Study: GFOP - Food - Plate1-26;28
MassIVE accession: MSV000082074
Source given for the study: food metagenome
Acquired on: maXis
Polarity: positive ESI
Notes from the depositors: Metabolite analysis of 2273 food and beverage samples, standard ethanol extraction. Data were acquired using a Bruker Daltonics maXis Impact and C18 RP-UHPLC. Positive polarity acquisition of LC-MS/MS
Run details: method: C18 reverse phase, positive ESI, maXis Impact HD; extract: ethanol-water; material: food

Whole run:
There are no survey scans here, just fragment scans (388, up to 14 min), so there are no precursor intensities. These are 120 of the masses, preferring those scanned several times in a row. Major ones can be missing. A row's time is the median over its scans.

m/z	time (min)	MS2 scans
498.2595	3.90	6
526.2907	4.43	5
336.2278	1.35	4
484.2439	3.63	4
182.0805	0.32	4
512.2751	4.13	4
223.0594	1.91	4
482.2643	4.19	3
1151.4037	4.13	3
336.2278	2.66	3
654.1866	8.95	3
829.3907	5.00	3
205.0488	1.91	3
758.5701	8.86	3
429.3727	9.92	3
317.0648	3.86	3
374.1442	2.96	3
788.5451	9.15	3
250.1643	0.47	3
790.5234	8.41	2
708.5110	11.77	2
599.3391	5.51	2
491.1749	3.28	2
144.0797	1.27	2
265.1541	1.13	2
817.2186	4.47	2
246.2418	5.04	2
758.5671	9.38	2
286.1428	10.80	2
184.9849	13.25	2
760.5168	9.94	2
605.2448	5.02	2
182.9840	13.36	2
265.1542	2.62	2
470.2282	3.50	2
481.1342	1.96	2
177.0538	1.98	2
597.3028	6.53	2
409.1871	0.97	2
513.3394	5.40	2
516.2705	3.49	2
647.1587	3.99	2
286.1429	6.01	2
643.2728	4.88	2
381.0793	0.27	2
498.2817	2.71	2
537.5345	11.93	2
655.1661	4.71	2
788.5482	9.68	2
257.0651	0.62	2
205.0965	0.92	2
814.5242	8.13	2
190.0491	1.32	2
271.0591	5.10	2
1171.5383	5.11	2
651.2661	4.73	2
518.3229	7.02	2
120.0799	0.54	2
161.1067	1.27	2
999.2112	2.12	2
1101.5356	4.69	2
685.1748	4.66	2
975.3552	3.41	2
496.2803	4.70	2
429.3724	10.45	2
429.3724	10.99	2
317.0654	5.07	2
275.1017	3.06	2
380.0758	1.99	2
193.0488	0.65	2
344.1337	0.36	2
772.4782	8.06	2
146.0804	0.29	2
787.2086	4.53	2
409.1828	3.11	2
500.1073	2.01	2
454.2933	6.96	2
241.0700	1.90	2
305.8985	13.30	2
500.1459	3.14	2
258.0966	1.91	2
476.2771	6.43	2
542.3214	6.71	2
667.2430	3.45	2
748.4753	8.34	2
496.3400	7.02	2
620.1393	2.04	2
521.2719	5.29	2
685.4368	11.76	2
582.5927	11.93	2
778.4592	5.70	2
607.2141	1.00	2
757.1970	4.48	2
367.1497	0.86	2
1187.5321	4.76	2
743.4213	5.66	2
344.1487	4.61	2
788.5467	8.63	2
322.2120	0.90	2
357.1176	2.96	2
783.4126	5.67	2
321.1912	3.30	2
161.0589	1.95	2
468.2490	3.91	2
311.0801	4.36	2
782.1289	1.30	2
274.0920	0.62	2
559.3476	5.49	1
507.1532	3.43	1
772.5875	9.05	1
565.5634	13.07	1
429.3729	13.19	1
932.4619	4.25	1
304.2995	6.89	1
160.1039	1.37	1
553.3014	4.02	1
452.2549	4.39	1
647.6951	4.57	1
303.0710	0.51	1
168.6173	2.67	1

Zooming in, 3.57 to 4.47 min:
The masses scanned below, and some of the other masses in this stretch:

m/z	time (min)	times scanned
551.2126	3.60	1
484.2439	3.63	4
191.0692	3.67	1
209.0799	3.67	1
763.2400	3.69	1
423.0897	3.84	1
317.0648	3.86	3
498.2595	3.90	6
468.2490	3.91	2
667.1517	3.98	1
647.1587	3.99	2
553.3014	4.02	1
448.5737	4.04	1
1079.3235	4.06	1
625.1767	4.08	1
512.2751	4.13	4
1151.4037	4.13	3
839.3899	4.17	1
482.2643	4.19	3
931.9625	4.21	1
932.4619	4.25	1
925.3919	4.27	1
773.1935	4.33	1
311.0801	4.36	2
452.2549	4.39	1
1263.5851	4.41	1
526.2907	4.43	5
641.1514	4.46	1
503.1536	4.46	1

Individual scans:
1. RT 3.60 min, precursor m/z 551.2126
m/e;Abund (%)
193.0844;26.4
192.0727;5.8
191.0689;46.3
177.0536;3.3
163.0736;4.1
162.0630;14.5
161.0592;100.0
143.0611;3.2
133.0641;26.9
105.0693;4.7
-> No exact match. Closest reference: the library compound, COc1ccc(C(OC2OC(CO)C(O)C(O)C2O)C(CO)Oc2ccc(C=CCO)cc2OC)cc1O ([M+H-H2O]+ 521.2017), shifted by +30.0106 (+CH2O). Ion formula C27H35O12+. The formula is firmer than the structure.

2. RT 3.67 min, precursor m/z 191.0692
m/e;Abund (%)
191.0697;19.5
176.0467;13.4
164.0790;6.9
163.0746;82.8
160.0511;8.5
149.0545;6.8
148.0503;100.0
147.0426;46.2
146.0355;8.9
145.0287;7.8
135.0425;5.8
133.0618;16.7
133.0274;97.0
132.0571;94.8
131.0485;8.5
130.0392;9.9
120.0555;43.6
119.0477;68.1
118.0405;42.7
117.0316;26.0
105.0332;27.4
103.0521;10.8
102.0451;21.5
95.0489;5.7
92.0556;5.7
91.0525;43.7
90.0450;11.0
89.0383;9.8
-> Composition C11H11O3+; not identified further. Confidence 1.00.

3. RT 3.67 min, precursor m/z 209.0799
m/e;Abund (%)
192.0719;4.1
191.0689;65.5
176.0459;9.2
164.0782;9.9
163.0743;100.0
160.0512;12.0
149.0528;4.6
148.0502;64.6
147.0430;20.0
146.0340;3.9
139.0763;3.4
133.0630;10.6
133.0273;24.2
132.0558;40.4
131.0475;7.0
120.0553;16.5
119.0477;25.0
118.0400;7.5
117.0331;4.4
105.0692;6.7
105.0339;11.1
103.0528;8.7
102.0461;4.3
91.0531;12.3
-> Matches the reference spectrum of 3,4-Dimethoxycinnamic acid. Formula C11H12O4, ion [M+H]+, structure COc1ccc(C=CC(=O)O)cc1OC.

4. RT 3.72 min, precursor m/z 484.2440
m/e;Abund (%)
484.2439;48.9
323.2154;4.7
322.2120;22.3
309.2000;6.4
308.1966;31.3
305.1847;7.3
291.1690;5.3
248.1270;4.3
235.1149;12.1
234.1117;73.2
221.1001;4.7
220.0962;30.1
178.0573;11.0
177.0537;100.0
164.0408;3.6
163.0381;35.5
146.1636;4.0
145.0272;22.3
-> C26H33N3O6, [M+H]+: Caffeoyl,feruloyl-spermidine or an isomer (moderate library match). COc1cc(C=CC(=O)NCCCCNCCCNC(=O)C=Cc2ccc(O)c(O)c2)ccc1O

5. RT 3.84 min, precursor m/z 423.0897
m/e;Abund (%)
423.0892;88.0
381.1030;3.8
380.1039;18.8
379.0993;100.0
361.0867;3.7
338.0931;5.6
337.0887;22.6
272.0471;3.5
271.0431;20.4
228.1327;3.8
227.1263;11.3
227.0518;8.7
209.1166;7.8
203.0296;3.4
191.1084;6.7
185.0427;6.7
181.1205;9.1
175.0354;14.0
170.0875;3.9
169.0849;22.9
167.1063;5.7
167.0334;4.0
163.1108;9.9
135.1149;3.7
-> C17H20NaO11+; most likely C17H20O11 as [M+Na]+. No structure assigned. Confidence 0.91.
Possible structures for C17H20O11 [M+Na]+ (probability): COC(=O)c1ccccc1OC1OC(COC(=O)CC(=O)O)C(O)C(O)C1O (in silico) (21%); something else (79%)

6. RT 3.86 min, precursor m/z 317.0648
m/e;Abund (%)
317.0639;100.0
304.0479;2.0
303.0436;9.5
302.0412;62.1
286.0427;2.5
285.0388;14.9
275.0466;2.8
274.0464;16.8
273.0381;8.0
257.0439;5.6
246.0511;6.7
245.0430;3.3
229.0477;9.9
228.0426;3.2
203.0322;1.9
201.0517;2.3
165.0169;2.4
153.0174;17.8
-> Composition C16H13O7+; not identified further. Confidence 1.00.

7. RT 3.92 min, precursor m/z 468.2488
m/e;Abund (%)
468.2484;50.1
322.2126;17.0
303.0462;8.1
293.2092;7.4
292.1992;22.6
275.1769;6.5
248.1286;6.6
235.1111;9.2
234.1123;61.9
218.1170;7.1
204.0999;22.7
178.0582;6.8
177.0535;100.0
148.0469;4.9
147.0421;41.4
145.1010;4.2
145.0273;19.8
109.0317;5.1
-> Tentatively COc1cc(C=CC(=O)NCCCCN(CCCN)C(=O)C=Cc2ccc(O)cc2)ccc1O or a related isomer (C26H33N3O5, [M+H]+). Confidence 0.53.
Possible structures for C26H33N3O5 [M+H]+ (probability): COc1cc(C=CC(=O)NCCCCN(CCCN)C(=O)C=Cc2ccc(O)cc2)ccc1O (12%); COc1cc(C=CC(=O)NCCCCNCCCNC(=O)C=Cc2ccc(O)cc2)ccc1O (11%); COc1cc(C=CC(=O)N(CCCCN)CCCNC(=O)C=Cc2ccc(O)cc2)ccc1O (10%); COc1cc(C=CC(=O)NCCCNCCCCNC(=O)C=Cc2ccc(O)cc2)ccc1O (5%); something else (62%)

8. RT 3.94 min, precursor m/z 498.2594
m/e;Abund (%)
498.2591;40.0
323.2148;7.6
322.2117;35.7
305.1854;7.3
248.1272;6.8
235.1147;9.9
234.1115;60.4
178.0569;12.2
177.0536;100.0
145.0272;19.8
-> Level 2: Di-feruloyl-spermidine | C27H35N3O6 | [M+H]+ | c1cc(C=CC(=O)NCCCNCCCCNC(=O)C=Cc2ccc(O)c(OC)c2)cc(OC)c1O

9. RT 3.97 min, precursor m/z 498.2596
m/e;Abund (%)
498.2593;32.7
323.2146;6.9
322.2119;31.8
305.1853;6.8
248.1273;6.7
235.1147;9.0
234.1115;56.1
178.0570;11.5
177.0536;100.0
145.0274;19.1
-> Di-feruloyl-spermidine, C27H35N3O6, [M+H]+, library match (level 2). SMILES COc1cc(C=CC(=O)NCCCCNCCCNC(=O)C=Cc2ccc(O)c(OC)c2)ccc1O

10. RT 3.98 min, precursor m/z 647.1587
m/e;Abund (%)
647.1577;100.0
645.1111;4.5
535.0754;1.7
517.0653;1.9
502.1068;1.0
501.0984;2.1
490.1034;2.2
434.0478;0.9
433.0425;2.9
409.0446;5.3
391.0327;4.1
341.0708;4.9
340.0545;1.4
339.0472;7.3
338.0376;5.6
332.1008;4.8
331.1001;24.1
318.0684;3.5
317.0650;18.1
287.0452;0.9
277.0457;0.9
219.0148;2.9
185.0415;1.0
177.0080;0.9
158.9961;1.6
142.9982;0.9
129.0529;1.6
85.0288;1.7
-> C28H32NaO16+; most likely C28H32O16 as [M+Na]+. No structure assigned. Confidence 0.96.
Possible structures for C28H32O16 [M+Na]+ (probability): Isorhamnetin 3-O-neohesperidoside, COc1cc(-c2oc3cc(O)cc(O)c3c(=O)c2OC2OC(CO)C(O)C(O)C2OC2OC(C)C(O)C(O)C2O)ccc1O (6%); 7-O-Methylrutin, COc1cc(O)c2c(=O)c(OC3OC(COC4OC(C)C(O)C(O)C4O)C(O)C(O)C3O)c(-c3ccc(O)c(O)c3)oc2c1 (4%); something else (90%)

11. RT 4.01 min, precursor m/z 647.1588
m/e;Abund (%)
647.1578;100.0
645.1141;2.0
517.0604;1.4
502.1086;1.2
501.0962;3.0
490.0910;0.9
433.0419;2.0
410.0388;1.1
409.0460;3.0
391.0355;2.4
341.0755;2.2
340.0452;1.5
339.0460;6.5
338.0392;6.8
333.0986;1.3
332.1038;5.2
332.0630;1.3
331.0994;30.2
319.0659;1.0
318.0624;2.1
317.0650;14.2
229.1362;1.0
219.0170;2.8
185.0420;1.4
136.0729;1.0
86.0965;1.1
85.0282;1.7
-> Neutral losses: C6H10O4 to 501.0962. C28H32NaO16+; most likely C28H32O16 as [M+Na]+. No structure assigned. Confidence 0.98.
Possible structures for C28H32O16 [M+Na]+ (probability): Isorhamnetin 3-O-neohesperidoside, COc1cc(-c2oc3cc(O)cc(O)c3c(=O)c2OC2OC(CO)C(O)C(O)C2OC2OC(C)C(O)C(O)C2O)ccc1O (6%); 7-O-Methylrutin, COc1cc(O)c2c(=O)c(OC3OC(COC4OC(C)C(O)C(O)C4O)C(O)C(O)C3O)c(-c3ccc(O)c(O)c3)oc2c1 (4%); something else (90%)

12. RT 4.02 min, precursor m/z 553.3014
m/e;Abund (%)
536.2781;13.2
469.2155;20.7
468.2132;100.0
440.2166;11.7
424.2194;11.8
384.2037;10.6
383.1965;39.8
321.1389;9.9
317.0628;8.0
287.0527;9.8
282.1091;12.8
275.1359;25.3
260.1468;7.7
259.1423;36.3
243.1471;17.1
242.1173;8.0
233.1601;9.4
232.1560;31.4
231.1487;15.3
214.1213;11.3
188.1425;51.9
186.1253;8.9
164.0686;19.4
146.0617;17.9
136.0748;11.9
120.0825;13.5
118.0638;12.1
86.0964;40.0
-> Composition C30H41N4O6+; not identified further. Confidence 0.93.

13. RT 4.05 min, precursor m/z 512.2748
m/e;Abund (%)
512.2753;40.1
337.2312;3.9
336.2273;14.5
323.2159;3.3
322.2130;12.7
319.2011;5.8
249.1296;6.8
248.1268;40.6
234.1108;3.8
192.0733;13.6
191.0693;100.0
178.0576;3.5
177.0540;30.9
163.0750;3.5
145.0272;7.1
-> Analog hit: Di-feruloyl-spermidine | COc1cc(C=CC(=O)NCCCCNCCCNC(=O)C=Cc2ccc(O)c(OC)c2)ccc1O | [M+H]+ | delta +14.0157 | +CH2. So [M+H]+ of C28H37N3O6. Probably one more CH2 (methylated form or homolog); the site is not known. The link is tentative.

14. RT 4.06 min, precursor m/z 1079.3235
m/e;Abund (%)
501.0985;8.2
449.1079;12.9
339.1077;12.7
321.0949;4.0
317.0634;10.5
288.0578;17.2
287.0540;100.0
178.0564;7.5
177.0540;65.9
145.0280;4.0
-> Composition C49H59O27+; not identified further. Confidence 0.99.

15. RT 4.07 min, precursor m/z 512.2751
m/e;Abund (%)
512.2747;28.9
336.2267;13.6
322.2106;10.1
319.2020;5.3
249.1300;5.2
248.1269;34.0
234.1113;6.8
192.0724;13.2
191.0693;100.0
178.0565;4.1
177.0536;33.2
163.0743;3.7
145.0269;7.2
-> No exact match. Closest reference: Di-feruloyl-spermidine, COc1cc(C=CC(=O)NCCCCNCCCNC(=O)C=Cc2ccc(O)c(OC)c2)ccc1O ([M+H]+ 498.2599), shifted by +14.0157 (+CH2). Ion C28H38N3O6+, neutral C28H37N3O6. Treat the relationship as a lead only.

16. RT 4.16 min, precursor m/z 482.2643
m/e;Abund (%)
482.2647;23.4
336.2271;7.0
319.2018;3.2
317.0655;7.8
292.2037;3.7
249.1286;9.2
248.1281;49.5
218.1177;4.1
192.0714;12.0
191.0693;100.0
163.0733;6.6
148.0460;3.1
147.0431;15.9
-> Best ion formula, uncertain: C27H36N3O5+. Confidence 0.72.

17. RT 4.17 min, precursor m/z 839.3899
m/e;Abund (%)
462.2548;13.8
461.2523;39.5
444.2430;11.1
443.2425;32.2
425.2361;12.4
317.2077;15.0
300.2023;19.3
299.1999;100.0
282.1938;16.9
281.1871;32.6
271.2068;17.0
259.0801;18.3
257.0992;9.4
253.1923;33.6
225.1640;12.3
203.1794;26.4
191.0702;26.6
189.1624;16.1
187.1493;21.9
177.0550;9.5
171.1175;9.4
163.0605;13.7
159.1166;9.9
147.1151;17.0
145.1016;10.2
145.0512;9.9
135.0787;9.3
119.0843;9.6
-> C38H63O20+; most likely C38H62O20 as [M+H]+. No structure assigned. Confidence 0.81.

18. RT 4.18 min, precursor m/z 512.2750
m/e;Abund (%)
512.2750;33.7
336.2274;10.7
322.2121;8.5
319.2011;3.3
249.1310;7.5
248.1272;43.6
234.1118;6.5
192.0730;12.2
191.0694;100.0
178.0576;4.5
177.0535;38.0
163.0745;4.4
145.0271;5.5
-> Level 3: related to the [M+H]+ ion of Caffeoyl,feruloyl-spermidine, COc1cc(C=CC(=O)NCCCCNCCCNC(=O)C=Cc2ccc(O)c(O)c2)ccc1O, with +C2H4 (+28.0313 Da). So [M+H]+ of C28H37N3O6. Treat the relationship as a lead only.

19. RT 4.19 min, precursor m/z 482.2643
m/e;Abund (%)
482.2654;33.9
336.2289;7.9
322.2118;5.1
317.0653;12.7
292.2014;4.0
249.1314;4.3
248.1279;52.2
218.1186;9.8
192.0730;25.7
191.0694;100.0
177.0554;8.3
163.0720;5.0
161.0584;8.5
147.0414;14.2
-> Best ion formula, uncertain: C27H36N3O5+. Confidence 0.72.

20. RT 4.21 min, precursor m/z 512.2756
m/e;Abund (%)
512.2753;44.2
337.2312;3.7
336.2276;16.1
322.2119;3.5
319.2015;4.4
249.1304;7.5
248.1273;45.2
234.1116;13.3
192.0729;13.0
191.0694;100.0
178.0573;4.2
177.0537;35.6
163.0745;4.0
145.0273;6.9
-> C28H38N3O6+; most likely C28H37N3O6 as [M+H]+. No structure assigned. Confidence 1.00.
Possible structures for C28H37N3O6 [M+H]+ (probability): COc1cc(C=CC(=O)NCCCCNCCCNC(=O)C=Cc2ccc(OC)c(OC)c2)ccc1O (in silico) (9%); COc1cc(C=CC(=O)NCCCNCCCCNC(=O)C=Cc2ccc(OC)c(OC)c2)ccc1O (in silico) (4%); something else (87%)

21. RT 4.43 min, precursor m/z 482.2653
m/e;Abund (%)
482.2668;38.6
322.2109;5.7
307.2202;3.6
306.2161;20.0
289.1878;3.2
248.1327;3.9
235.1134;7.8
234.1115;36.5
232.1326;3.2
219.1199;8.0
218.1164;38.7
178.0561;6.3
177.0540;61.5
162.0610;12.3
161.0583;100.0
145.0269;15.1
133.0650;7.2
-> Level 3: related to the [M+H]+ ion of Caffeoyl,feruloyl-spermidine, COc1cc(C=CC(=O)NCCCCNCCCNC(=O)C=Cc2ccc(O)c(O)c2)ccc1O, with +CH2 -O (-1.9793 Da). Ion C27H36N3O5+, neutral C27H35N3O5. The scaffold is a hypothesis.

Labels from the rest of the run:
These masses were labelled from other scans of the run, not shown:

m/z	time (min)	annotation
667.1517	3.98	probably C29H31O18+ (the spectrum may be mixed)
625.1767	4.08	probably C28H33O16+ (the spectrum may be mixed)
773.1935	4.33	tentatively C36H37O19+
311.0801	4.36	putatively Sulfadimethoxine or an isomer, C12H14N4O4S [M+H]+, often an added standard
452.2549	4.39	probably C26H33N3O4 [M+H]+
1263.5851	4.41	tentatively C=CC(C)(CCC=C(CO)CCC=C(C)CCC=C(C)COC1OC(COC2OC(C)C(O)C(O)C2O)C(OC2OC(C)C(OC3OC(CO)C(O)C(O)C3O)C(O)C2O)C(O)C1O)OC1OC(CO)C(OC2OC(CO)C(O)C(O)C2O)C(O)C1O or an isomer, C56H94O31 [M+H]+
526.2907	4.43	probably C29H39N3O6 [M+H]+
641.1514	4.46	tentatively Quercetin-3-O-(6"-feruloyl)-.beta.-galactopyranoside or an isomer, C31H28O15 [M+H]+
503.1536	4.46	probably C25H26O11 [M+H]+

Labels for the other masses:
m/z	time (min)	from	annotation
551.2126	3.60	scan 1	C27H35O12+
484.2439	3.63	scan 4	tentatively Caffeoyl,feruloyl-spermidine or an isomer, C26H33N3O6 [M+H]+
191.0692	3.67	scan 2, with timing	probably [M+H-H2O]+ of the molecule that gives 209.0799 (putatively 3,4-Dimethoxycinnamic acid)
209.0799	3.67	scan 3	putatively 3,4-Dimethoxycinnamic acid, C11H12O4 [M+H]+
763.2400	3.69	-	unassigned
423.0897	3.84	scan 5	probably C17H20O11 [M+Na]+
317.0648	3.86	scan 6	C16H13O7+
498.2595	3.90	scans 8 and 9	putatively Di-feruloyl-spermidine, C27H35N3O6 [M+H]+
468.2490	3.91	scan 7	tentatively COc1cc(C=CC(=O)NCCCCN(CCCN)C(=O)C=Cc2ccc(O)cc2)ccc1O or an isomer, C26H33N3O5 [M+H]+
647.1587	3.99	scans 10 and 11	probably C28H32O16 [M+Na]+
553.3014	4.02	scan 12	C30H41N4O6+
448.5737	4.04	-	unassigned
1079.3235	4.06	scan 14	C49H59O27+
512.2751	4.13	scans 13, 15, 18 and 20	probably C28H37N3O6 [M+H]+
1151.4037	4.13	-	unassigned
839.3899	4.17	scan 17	probably C38H62O20 [M+H]+
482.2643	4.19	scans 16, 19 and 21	probably C27H35N3O5 [M+H]+
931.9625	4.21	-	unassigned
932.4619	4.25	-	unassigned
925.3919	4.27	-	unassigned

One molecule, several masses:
- At 3.67 min, 2 masses probably come from one molecule, putatively 3,4-Dimethoxycinnamic acid (C11H12O4): 209.0799 [M+H]+ and 191.0692 [M+H-H2O]+.